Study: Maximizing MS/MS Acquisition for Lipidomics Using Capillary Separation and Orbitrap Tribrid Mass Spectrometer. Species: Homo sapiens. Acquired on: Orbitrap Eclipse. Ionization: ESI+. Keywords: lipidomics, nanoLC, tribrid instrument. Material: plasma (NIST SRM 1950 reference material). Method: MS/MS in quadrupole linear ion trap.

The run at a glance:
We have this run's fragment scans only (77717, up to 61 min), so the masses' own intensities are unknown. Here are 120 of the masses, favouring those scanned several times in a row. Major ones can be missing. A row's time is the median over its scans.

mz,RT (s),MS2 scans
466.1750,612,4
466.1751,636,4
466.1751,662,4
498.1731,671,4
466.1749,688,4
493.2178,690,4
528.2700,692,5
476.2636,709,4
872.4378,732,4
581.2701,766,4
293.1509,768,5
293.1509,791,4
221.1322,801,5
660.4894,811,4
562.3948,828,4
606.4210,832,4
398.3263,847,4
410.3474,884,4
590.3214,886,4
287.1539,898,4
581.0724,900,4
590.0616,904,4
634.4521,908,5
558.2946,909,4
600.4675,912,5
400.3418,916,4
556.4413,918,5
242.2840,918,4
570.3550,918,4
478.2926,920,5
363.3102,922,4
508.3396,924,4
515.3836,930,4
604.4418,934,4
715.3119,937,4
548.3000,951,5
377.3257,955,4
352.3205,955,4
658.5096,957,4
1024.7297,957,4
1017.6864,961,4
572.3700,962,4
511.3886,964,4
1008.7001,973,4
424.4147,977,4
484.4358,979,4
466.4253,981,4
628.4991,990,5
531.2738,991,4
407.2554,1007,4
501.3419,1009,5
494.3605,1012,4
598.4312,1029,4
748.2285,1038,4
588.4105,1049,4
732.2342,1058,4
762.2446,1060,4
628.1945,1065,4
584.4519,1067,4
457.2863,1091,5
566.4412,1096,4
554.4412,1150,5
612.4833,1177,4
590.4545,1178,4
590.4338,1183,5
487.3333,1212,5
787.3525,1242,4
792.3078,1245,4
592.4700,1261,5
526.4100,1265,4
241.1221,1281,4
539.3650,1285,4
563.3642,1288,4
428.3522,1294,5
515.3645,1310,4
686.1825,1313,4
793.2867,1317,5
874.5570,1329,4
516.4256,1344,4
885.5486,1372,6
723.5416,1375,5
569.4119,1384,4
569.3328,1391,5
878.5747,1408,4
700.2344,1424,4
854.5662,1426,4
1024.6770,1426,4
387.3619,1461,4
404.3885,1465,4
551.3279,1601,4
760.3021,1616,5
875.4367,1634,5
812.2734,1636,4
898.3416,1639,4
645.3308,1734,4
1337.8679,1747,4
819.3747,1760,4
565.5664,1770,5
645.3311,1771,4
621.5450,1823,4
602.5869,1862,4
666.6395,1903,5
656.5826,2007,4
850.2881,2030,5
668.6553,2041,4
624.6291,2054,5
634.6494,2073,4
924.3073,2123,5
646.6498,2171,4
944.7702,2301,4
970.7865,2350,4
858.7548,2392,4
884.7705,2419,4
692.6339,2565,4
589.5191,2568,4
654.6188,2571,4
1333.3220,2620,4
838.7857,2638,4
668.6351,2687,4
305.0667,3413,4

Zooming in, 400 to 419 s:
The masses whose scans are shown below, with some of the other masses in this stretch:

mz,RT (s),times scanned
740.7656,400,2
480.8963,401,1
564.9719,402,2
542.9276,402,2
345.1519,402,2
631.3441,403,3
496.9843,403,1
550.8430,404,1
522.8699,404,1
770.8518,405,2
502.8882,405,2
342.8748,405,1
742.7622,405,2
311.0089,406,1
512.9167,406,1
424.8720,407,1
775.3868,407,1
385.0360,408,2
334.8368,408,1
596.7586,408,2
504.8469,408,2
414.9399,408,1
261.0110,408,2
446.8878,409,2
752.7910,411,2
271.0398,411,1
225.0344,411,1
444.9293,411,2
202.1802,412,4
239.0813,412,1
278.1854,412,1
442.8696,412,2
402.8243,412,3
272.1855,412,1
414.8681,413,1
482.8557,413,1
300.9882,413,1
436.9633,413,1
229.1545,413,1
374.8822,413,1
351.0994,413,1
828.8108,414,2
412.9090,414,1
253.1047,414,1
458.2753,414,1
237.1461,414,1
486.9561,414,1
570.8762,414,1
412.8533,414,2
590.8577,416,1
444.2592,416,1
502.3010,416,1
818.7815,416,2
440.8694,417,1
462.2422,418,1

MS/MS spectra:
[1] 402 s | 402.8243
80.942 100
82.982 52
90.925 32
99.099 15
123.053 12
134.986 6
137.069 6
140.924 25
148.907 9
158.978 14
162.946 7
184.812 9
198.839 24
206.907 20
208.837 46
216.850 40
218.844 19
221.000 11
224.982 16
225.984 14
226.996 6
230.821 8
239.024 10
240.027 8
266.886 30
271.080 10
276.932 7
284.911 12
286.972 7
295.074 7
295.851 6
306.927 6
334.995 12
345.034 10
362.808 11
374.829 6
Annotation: Likely inorganic or metal-containing ion. (p = 0.65)

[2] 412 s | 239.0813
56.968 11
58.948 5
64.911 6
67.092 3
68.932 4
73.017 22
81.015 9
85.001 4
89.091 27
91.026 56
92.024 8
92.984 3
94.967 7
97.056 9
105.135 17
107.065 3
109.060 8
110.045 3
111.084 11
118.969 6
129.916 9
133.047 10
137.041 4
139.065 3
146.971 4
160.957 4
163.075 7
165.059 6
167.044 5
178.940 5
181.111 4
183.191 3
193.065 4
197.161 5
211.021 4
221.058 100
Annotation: Formula: undetermined. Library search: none.

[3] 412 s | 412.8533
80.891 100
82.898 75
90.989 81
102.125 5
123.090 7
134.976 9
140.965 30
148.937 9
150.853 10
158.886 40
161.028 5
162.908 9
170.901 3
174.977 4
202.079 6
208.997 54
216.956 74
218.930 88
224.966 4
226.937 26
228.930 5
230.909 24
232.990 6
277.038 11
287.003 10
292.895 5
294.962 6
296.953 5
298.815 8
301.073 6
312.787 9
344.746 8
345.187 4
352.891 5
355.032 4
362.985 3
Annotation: Likely inorganic or metal-containing ion. (p = 0.65)

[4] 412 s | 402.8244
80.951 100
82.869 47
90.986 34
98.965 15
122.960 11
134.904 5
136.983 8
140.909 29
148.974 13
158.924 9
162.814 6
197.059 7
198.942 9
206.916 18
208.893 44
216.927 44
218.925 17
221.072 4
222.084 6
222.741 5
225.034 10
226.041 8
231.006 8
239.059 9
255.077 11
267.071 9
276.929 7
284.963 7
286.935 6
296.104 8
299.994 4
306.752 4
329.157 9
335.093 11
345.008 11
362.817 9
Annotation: Likely inorganic or metal-containing ion. (p = 0.65)

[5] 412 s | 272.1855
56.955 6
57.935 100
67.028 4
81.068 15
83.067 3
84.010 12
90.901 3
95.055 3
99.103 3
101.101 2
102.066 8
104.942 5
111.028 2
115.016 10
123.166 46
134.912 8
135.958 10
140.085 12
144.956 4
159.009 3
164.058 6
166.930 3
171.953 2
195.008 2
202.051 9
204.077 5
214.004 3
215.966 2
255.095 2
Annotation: Ion formula C14H26NO4+; adduct and structure open. A better scan would help confirm this. Some main peaks are unassigned, so the spectrum may be mixed.

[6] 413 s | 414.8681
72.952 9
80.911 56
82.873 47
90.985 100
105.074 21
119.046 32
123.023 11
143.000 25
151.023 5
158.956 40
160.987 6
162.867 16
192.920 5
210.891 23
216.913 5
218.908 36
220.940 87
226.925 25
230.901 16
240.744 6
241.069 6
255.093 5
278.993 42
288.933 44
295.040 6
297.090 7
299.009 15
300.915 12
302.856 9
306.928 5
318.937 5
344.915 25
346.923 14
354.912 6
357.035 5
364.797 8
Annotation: Likely inorganic or metal-containing ion. (p = 0.65)

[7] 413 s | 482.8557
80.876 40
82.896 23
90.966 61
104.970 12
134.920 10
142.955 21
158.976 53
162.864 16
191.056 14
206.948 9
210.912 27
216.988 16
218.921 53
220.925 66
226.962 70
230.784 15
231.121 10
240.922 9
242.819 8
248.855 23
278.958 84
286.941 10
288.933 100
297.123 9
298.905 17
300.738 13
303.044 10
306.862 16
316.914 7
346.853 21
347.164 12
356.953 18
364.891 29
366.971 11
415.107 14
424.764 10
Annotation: Likely inorganic or metal-containing ion. (p = 0.65)

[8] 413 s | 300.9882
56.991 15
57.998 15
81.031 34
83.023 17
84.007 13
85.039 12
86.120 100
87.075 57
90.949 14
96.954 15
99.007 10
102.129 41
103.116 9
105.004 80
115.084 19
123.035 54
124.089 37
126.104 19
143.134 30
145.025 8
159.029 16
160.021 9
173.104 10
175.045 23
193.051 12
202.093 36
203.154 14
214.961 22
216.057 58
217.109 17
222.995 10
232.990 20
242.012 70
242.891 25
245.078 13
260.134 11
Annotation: Formula: undetermined. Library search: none.

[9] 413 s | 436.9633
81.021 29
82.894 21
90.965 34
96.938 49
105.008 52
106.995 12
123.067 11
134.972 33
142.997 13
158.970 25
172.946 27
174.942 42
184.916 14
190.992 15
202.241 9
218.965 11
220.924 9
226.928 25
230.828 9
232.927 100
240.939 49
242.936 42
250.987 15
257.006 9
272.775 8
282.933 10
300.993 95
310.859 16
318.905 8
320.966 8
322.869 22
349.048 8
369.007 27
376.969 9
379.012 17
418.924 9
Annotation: Likely inorganic or metal-containing ion. (p = 0.65)

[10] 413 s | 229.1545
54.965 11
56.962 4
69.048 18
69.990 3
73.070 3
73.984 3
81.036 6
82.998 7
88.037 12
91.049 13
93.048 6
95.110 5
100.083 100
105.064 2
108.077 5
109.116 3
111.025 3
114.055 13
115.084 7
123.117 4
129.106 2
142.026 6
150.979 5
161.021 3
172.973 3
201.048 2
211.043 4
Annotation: Tentative composition C11H21N2O3+. A better scan would help confirm this.

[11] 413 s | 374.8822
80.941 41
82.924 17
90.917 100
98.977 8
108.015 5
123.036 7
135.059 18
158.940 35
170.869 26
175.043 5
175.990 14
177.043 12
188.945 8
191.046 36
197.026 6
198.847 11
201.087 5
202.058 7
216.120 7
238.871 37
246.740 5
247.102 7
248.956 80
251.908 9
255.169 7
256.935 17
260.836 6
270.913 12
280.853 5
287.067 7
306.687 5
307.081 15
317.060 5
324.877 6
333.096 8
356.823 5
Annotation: Likely inorganic or metal-containing ion. (p = 0.65)

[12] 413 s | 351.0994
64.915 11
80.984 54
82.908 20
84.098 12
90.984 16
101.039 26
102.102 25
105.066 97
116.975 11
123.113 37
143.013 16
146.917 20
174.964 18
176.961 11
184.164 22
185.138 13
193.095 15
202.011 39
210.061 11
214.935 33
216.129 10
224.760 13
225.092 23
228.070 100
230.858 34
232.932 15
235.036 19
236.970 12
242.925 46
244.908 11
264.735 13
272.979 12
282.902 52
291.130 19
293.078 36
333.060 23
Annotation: Formula: undetermined. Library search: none.

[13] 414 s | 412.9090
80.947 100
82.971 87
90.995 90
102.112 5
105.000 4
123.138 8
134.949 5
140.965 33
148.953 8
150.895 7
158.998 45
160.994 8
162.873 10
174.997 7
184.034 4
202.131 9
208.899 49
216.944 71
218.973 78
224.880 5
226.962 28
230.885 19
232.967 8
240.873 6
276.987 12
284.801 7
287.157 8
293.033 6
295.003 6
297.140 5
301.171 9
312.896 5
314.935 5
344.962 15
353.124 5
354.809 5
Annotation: Likely inorganic or metal-containing ion. (p = 0.65)

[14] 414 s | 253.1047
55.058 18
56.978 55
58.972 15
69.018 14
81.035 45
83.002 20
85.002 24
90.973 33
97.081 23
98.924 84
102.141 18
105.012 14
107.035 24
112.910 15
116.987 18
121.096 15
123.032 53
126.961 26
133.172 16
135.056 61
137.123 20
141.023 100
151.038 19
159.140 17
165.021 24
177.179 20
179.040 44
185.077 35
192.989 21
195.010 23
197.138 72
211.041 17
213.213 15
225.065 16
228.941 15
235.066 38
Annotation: Tentative composition C9H13N6O3+. A better scan would help confirm this. Some main peaks are unassigned, so the spectrum may be mixed.

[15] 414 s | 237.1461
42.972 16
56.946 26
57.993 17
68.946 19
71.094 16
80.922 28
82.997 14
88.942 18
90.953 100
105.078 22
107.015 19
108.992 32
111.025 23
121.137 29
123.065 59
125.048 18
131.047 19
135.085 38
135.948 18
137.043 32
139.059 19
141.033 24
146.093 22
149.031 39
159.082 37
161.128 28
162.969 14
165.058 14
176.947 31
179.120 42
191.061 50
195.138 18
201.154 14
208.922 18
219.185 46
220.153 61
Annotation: Formula: undetermined. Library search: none.

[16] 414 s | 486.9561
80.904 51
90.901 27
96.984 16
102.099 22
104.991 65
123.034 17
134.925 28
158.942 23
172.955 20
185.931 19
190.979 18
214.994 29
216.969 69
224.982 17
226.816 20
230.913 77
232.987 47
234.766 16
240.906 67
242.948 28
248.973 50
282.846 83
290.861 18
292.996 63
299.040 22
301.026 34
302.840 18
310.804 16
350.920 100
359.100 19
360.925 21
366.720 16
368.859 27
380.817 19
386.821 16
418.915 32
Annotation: Likely inorganic or metal-containing ion. (p = 0.65)

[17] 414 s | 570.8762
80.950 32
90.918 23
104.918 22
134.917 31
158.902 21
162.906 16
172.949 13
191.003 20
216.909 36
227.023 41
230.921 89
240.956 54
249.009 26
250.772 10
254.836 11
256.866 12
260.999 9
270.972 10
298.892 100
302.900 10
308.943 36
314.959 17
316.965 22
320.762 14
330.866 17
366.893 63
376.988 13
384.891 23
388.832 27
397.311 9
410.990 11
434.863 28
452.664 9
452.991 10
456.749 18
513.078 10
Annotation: Likely inorganic or metal-containing ion. (p = 0.65)

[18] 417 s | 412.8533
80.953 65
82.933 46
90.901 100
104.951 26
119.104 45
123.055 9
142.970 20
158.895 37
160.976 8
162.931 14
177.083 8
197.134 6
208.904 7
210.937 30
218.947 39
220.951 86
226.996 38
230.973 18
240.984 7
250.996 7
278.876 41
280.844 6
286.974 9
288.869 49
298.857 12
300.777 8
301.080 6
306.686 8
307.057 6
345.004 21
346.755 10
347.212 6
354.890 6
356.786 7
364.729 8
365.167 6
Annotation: Likely inorganic or metal-containing ion. (p = 0.65)

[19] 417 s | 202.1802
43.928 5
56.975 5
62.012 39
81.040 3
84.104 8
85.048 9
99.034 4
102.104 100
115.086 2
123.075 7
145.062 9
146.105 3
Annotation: Ion formula C11H24NO2+; adduct and structure open. (p = 0.97)

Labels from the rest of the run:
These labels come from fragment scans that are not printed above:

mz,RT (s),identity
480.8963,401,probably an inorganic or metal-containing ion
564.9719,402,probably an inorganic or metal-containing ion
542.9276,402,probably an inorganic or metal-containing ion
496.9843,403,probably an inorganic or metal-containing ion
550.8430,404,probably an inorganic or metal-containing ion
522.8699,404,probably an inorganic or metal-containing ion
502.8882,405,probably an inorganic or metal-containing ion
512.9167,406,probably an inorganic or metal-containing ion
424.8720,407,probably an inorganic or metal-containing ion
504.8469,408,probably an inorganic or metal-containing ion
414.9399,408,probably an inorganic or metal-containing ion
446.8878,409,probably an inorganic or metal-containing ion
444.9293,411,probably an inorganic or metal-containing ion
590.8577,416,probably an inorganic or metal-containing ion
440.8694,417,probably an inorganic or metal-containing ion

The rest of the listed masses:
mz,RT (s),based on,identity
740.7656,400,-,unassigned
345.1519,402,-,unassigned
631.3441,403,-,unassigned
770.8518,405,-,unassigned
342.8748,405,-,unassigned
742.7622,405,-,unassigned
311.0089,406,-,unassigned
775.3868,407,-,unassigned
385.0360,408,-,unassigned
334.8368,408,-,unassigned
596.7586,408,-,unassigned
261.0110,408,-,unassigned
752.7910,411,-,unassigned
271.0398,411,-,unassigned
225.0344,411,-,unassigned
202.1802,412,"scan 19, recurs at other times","C11H24NO2+ (perhaps background, or a peak's tail)"
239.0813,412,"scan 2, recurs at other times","unassigned (perhaps background, or a peak's tail)"
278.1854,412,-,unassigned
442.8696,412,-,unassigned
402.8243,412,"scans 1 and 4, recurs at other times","probably an inorganic or metal-containing ion (perhaps background, or a peak's tail)"
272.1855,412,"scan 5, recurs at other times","probably C14H26NO4+ (the spectrum may be mixed) (perhaps background, or a peak's tail)"
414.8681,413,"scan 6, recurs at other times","probably an inorganic or metal-containing ion (perhaps background, or a peak's tail)"
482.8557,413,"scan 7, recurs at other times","probably an inorganic or metal-containing ion (perhaps background, or a peak's tail)"
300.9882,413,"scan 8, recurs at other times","unassigned (perhaps background, or a peak's tail)"
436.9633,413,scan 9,probably an inorganic or metal-containing ion
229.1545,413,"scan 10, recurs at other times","tentatively C11H21N2O3+ (perhaps background, or a peak's tail)"
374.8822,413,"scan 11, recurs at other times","probably an inorganic or metal-containing ion (perhaps background, or a peak's tail)"
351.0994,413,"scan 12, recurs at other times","unassigned (perhaps background, or a peak's tail)"
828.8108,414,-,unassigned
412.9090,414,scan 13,probably an inorganic or metal-containing ion
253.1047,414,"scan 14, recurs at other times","tentatively C9H13N6O3+ (the spectrum may be mixed) (perhaps background, or a peak's tail)"
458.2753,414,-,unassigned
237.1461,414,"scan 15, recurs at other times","unassigned (perhaps background, or a peak's tail)"
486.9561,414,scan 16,probably an inorganic or metal-containing ion
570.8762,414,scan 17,probably an inorganic or metal-containing ion
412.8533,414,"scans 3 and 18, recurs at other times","probably an inorganic or metal-containing ion (perhaps background, or a peak's tail)"
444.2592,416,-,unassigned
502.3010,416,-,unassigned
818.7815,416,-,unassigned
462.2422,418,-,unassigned